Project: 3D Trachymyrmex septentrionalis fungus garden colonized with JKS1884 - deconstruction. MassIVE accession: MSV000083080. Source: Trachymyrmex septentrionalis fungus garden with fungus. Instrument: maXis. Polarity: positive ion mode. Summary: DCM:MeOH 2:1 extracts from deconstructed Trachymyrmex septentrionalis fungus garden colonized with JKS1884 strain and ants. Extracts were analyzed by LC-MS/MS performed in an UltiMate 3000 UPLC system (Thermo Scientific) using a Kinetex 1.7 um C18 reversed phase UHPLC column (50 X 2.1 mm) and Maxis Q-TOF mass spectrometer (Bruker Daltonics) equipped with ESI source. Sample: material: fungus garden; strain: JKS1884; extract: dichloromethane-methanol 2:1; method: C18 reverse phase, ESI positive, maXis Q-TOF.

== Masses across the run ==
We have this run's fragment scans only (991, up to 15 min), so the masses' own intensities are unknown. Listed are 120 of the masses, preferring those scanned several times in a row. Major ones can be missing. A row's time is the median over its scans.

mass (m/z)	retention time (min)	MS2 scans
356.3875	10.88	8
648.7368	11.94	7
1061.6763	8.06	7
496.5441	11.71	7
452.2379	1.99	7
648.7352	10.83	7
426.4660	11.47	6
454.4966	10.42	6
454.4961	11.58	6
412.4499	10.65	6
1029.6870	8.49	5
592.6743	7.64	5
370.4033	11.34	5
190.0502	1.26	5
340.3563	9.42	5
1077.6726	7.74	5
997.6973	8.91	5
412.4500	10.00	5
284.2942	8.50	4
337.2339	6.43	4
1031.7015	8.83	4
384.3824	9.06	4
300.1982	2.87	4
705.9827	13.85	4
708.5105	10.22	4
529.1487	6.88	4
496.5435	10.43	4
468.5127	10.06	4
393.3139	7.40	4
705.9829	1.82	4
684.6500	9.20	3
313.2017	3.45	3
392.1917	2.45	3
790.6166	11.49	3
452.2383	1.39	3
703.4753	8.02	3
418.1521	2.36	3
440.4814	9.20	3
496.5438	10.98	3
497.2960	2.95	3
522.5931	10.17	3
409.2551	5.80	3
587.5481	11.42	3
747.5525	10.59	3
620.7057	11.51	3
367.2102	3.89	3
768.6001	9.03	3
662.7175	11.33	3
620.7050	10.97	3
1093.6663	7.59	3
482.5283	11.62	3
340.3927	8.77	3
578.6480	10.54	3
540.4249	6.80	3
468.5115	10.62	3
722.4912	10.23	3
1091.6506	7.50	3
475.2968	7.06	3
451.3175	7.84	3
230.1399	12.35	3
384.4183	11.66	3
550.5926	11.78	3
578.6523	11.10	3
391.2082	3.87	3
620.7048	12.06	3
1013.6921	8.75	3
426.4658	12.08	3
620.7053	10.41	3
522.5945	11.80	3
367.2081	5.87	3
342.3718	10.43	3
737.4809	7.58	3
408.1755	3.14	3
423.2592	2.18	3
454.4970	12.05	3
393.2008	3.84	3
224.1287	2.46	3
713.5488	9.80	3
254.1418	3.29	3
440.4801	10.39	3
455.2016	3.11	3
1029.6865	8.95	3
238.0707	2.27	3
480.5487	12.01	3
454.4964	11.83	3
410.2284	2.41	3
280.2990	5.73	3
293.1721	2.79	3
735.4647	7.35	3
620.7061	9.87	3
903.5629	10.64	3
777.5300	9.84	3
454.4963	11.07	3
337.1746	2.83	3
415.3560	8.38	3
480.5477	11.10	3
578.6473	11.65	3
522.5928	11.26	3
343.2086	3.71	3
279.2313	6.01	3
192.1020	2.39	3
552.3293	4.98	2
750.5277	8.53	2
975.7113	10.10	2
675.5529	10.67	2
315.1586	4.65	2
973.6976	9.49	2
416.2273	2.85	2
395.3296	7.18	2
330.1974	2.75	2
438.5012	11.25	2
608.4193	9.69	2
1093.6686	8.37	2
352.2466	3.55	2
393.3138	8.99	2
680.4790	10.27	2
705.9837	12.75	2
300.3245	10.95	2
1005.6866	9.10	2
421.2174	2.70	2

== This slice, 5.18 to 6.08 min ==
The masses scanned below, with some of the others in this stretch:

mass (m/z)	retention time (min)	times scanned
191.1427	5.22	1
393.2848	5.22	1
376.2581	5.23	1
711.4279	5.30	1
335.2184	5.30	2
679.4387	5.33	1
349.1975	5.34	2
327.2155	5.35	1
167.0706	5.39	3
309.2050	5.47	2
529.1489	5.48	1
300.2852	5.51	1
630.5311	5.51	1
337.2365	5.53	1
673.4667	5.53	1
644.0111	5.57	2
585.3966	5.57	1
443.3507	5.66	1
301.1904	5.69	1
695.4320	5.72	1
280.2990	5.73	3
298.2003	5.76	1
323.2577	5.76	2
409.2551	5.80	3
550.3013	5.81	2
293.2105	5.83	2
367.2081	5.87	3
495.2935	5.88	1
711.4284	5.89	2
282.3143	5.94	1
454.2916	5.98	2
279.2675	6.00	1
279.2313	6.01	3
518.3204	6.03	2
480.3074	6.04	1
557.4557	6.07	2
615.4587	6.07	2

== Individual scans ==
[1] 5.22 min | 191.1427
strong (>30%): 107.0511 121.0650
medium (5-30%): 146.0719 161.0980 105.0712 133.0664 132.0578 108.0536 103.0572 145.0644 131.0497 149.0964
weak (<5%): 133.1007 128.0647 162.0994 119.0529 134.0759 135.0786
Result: Ion formula C13H19O+; adduct and structure open. A better scan would help confirm this. Much of the strong signal is not assigned to this ion.

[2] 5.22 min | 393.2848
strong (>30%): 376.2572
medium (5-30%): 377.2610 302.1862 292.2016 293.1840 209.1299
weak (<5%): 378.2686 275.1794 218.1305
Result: Tentative composition C21H37N4O3+. This ion alone may not settle the call.

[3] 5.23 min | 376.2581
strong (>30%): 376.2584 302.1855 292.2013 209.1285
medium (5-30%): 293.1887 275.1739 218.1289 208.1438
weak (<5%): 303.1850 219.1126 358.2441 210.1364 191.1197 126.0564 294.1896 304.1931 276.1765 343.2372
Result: Tentatively CC(C)(C)C(=O)Nc1cc(NC(=O)C(C)(C)C)cc(NC(=O)C(C)(C)C)c1 (C21H33N3O3, [M+H]+). Estimated probability 0.70. Likely class: Benzene and substituted derivatives.
Candidates for C21H33N3O3 [M+H]+, with the chance of each:
CC(C)(C)C(=O)Nc1cc(NC(=O)C(C)(C)C)cc(NC(=O)C(C)(C)C)c1: 0.70
none of these: 0.30
Fragment ions:
208.1438: C11H18N3O+ loss of C10H16O2
209.1285: C11H17N2O2+ loss of C10H17NO
218.1289: C12H16N3O+ loss of C9H18O2
219.1126: C12H15N2O2+ loss of C9H19NO
292.2013: C16H26N3O2+ loss of C5H8O
293.1887: C19H23N3+•
302.1855: C17H24N3O2+ loss of C4H10O
303.1850: C18H25NO3+•
376.2584: C21H34N3O3+ (precursor)

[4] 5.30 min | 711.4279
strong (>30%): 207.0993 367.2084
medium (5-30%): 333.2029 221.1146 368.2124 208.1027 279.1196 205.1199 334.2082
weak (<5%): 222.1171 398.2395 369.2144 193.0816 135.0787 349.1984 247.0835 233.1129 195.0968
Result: Tentative composition C36H64NaO12+. Estimated probability 0.63.
Fragment ions:
205.1199: C11H18NaO2+
207.0993: C10H16NaO3+
221.1146: C11H18NaO3+
279.1196: C13H20NaO5+
333.2029: C18H30NaO4+

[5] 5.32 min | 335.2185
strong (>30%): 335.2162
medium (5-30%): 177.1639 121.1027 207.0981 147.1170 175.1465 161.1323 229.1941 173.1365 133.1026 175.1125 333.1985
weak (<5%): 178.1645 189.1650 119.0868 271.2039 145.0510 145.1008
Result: Losses from the precursor: CH2O2 + H2O to 271.2039. No confident formula. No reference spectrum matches.

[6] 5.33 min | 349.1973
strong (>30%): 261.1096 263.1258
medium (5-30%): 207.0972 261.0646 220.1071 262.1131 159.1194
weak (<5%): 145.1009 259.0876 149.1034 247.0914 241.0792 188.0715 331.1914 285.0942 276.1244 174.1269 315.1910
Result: Likely formula C18H30O5 ([M+Na]+, ion C18H30NaO5+). This ion alone may not settle the call. Estimated probability 0.70.
Fragment ions:
145.1009: C11H13+
261.1096: C13H18NaO4+ loss of C5H12O
263.1258: C13H20NaO4+ loss of C5H10O

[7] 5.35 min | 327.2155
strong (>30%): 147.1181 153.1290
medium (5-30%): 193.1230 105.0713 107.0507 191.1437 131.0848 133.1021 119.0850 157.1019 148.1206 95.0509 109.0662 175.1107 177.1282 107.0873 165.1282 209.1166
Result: Comes out with scan 6, and the two masses fit one molecule, C18H30O5, as [M+Na]+ there and [M+H]+ here. The ion is then C18H31O5+.

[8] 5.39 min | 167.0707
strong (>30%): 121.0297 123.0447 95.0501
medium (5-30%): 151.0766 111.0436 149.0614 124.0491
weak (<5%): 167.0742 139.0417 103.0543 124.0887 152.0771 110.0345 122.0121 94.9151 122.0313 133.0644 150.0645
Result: Tentative composition C9H11O3+. Estimated probability 0.53.
Fragment ions:
95.0501: C6H7O+ loss of C3H4O2
111.0436: C6H7O2+ loss of C3H4O
123.0447: C7H7O2+ loss of C2H4O

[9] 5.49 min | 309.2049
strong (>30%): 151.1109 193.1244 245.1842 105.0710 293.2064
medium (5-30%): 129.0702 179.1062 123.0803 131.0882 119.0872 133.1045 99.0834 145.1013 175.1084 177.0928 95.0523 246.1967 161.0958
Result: Ion formula C18H29O4+; adduct and structure open. A better scan would help confirm this. Much of the strong signal is not assigned to this ion.

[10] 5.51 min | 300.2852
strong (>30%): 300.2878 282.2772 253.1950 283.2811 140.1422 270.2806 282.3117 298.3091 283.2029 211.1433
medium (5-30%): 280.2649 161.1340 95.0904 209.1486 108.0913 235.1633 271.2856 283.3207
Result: No confident formula. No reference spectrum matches.

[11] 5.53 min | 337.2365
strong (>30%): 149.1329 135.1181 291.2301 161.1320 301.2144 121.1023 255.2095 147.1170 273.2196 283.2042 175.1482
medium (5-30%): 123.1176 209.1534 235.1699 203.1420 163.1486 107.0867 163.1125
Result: Likely formula C20H32O4 ([M+H]+, ion C20H33O4+). Estimated probability 0.94.
Candidates for C20H32O4 [M+H]+, with the chance of each:
Dihydroagathic acid, C=C1CCC2C(C)(C(=O)O)CCCC2(C)C1CCC(C)CC(=O)O: 0.23
none of these: 0.77
Fragment ions:
107.0867: C8H11+
121.1023: C9H13+
123.1176: C9H15+
147.1170: C11H15+ loss of C9H18O4
149.1329: C11H17+ loss of C9H16O4
161.1320: C12H17+ loss of C8H16O4
163.1125: C11H15O+ loss of C9H18O3
163.1486: C12H19+ loss of C8H14O4
175.1482: C13H19+ loss of C7H14O4
209.1534: C13H21O2+ loss of C7H12O2
235.1699: C15H23O2+ loss of C5H10O2

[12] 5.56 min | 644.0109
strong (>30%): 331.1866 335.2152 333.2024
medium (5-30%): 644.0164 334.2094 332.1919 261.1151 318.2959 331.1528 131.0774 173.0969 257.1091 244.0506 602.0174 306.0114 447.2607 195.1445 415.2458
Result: No confident formula. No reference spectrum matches.

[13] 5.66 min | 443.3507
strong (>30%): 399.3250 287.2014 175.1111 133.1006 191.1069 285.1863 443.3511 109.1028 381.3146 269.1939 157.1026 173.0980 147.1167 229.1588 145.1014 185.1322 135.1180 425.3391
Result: Ion formula C29H47O3+; adduct and structure open. Estimated probability 1.00. Likely class: Steroids and steroid derivatives.
Fragment ions:
133.1006: C10H13+
135.1180: C10H15+
145.1014: C11H13+
147.1167: C11H15+
175.1111: C12H15O+
185.1322: C14H17+
191.1069: C12H15O2+
229.1588: C16H21O+
285.1863: C19H25O2+ loss of C10H22O
287.2014: C19H27O2+ loss of C10H20O
381.3146: C27H41O+ loss of C2H6O2
399.3250: C27H43O2+ loss of C2H4O
443.3511: C29H47O3+ (precursor)

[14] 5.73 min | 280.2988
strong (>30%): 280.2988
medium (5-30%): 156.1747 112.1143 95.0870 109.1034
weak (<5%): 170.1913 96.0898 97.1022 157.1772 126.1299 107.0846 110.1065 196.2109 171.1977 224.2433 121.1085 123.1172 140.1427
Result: Ion formula C19H38N+; adduct and structure open.

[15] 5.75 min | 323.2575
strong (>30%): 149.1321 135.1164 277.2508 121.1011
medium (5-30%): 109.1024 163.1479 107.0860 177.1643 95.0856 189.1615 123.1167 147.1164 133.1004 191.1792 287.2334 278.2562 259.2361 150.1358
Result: [M+H]+ of C20H34O3, probably Imbricatolic Acid, C=C1CCC2C(C)(C(=O)O)CCCC2(C)C1CCC(C)CCO. Estimated probability 0.81. Likely class: Prenol lipids.
Candidates for C20H34O3 [M+H]+, with the chance of each:
Imbricatolic Acid, C=C1CCC2C(C)(C(=O)O)CCCC2(C)C1CCC(C)CCO: 0.81
CC1=CCC2C(C)(C)CCCC2(C(=O)O)C1CCC(C)CCO: 0.04
none of these: 0.15
Fragment ions:
95.0856: C7H11+
107.0860: C8H11+
121.1011: C9H13+
123.1167: C9H15+
133.1004: C10H13+ loss of C10H22O3
135.1164: C10H15+ loss of C10H20O3
147.1164: C11H15+ loss of C9H20O3
149.1321: C11H17+ loss of C9H18O3
163.1479: C12H19+ loss of C8H16O3
177.1643: C13H21+ loss of C7H14O3
191.1792: C14H23+ loss of C6H12O3

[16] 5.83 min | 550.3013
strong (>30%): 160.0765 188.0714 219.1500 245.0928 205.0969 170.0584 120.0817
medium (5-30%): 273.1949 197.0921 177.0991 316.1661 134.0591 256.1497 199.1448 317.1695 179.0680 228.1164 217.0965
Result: Likely formula C30H39N5O5 ([M+H]+, ion C30H40N5O5+). A better scan would help confirm this. Estimated probability 0.75.
Fragment ions:
120.0817: C8H10N+
134.0591: C6H6N4+•
160.0765: C10H10NO+
177.0991: C5H13N4O3+
188.0714: C11H10NO2+
197.0921: C9H13N2O3+
199.1448: C10H19N2O2+
205.0969: C11H13N2O2+
219.1500: C13H19N2O+
245.0928: C13H13N2O3+
316.1661: C17H22N3O3+
317.1695: C12H23N5O5+•

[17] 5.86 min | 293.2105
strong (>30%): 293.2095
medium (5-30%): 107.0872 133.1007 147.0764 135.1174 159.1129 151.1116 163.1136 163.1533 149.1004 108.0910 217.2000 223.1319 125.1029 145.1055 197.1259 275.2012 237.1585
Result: Losses from the precursor: H2O to 275.2012. Small ions: 135.1174 C10H15+, 133.1007 C10H13+. No confident formula. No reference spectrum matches.

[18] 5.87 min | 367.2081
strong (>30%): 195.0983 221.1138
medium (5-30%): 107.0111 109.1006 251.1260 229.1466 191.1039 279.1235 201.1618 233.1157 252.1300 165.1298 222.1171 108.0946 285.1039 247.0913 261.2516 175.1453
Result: Tentative composition C18H32NaO6+.

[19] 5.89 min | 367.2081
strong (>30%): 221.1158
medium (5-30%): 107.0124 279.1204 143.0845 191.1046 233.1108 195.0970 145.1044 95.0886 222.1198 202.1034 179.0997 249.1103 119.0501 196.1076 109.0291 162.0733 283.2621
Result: Tentative composition C18H32NaO6+. Estimated probability 0.59.
Fragment ions:
109.0291: C6H5O2+
119.0501: C8H7O+
191.1046: C10H16NaO2+ loss of C8H16O4
221.1158: C11H18NaO3+ loss of C7H14O3
249.1103: C12H18NaO4+ loss of C6H14O2
279.1204: C13H20NaO5+ loss of C5H12O

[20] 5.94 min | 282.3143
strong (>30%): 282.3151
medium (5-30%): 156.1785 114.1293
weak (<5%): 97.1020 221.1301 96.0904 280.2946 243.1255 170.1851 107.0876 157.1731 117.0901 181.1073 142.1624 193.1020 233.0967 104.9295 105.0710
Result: Ion formula C19H40N+; adduct and structure open. A better scan would help confirm this.

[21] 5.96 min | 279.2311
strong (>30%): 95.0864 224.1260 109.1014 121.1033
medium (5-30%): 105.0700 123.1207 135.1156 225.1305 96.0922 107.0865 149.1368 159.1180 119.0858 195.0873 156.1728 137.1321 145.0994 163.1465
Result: Ion formula C18H31O2+; adduct and structure open.

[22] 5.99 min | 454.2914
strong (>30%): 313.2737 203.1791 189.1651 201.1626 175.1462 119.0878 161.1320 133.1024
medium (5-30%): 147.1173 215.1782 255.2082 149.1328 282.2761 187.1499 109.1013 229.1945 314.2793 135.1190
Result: LPE 16:0, C21H44NO7P, [M+H]+; lysophosphatidylethanolamine by its class-specific fragments.
Fragment ions:
109.1013: C8H13+
147.1173: C11H15+
149.1328: C11H17+
161.1320: C12H17+
189.1651: C14H21+
203.1791: C15H23+
229.1945: C17H25+
313.2737: C19H37O3+ loss of C2H8NO4P

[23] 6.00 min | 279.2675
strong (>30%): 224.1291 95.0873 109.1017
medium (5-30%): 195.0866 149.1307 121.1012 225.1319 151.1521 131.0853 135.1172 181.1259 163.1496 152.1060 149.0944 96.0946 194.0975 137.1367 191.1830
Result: Ion formula C19H35O+; adduct and structure open. A better scan would help confirm this. Much of the strong signal is not assigned to this ion.

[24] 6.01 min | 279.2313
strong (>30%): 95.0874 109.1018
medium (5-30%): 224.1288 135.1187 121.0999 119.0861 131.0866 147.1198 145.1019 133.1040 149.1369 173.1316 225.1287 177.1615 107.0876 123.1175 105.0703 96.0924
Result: Ion formula C18H31O2+; adduct and structure open. A better scan would help confirm this. Much of the strong signal is not assigned to this ion.

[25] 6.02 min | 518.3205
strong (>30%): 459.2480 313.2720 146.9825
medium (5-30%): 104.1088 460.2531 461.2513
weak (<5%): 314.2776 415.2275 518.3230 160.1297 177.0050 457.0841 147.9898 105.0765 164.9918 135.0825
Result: Lipid LPC 16:0 (C24H50NO7P, [M+Na]+); chains and positions are not fixed. Estimated probability 0.94.
Fragment ions:
146.9825: C2H5NaO4P+
459.2480: C21H41NaO7P+ loss of C3H9N
518.3230: C24H50NNaO7P+ (precursor)

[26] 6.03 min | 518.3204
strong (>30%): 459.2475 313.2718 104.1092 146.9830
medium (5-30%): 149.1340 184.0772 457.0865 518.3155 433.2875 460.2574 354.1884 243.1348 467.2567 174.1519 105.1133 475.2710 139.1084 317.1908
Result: Tentatively the lipid LPC 16:0 (C24H50NO7P, [M+Na]+). Estimated probability 0.69.
Fragment ions:
146.9830: C2H5NaO4P+
459.2475: C21H41NaO7P+ loss of C3H9N

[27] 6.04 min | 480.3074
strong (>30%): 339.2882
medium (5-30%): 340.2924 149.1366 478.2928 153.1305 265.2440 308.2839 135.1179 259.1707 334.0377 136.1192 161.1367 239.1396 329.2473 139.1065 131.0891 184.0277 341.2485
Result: lysophosphatidylethanolamine; LPE 18:1; C23H46NO7P; [M+H]+.
Fragment ions:
135.1179: C10H15+
259.1707: C17H23O2+
329.2473: C22H33O2+
339.2882: C21H39O3+ loss of C2H8NO4P

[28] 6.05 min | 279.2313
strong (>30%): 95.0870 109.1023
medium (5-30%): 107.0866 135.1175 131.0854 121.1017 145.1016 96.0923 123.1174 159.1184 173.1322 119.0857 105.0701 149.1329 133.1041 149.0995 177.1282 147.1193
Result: Ion formula C18H31O2+; adduct and structure open. Estimated probability 1.00.
Fragment ions:
105.0701: C8H9+ loss of C10H22O2
107.0866: C8H11+ loss of C10H20O2
109.1023: C8H13+ loss of C10H18O2
119.0857: C9H11+ loss of C9H20O2
121.1017: C9H13+ loss of C9H18O2
123.1174: C9H15+ loss of C9H16O2
131.0854: C10H11+
135.1175: C10H15+ loss of C8H16O2
145.1016: C11H13+
149.1329: C11H17+ loss of C7H14O2
177.1282: C12H17O+ loss of C6H14O

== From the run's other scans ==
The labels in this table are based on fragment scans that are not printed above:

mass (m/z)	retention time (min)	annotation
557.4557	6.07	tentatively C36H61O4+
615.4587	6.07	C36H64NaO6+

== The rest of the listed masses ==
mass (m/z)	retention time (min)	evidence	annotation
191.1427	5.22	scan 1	probably C13H19O+ (the spectrum may be mixed)
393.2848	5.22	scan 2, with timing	probably [M+NH4]+ of the molecule that gives 376.2581 (C21H33N3O3), usually a lab contaminant
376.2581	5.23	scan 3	tentatively CC(C)(C)C(=O)Nc1cc(NC(=O)C(C)(C)C)cc(NC(=O)C(C)(C)C)c1, C21H33N3O3 [M+H]+, usually a lab contaminant
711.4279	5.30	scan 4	tentatively C36H64NaO12+
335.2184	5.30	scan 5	unknown
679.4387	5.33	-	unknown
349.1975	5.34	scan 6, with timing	probably [M+Na]+ of the molecule that gives 327.2155 (C18H30O5)
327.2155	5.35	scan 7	probably C18H30O5 [M+H]+
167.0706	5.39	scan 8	tentatively C9H11O3+
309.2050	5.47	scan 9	probably C18H29O4+ (the spectrum may be mixed)
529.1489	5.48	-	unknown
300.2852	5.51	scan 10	unknown
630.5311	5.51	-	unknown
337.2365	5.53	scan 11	probably C20H32O4 [M+H]+
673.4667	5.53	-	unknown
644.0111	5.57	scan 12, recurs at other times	unknown (perhaps background, or a peak's tail)
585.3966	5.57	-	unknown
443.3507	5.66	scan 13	C29H47O3+
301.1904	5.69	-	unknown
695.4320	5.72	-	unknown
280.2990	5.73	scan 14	probably C19H38N+
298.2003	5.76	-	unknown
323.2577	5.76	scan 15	likely Imbricatolic Acid, C20H34O3 [M+H]+
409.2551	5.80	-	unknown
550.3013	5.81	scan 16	probably C30H39N5O5 [M+H]+
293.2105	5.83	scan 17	unknown
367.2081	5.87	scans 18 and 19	tentatively C18H32NaO6+
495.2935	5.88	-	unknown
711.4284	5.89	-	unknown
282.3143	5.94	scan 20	probably C19H40N+
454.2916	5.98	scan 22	LPE 16:0, C21H44NO7P [M+H]+
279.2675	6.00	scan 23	probably C19H35O+ (the spectrum may be mixed)
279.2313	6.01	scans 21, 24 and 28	probably C18H31O2+
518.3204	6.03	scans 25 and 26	LPC 16:0, C24H50NO7P [M+Na]+
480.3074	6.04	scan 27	LPE 18:1, C23H46NO7P [M+H]+

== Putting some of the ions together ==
- At 5.23 min, 2 masses probably come from one molecule, tentatively CC(C)(C)C(=O)Nc1cc(NC(=O)C(C)(C)C)cc(NC(=O)C(C)(C)C)c1 (C21H33N3O3), usually a lab contaminant: 376.2581 [M+H]+ and 393.2848 [M+NH4]+.
- At 5.35 min, 2 masses probably come from one molecule, C18H30O5: 327.2155 [M+H]+ and 349.1975 [M+Na]+.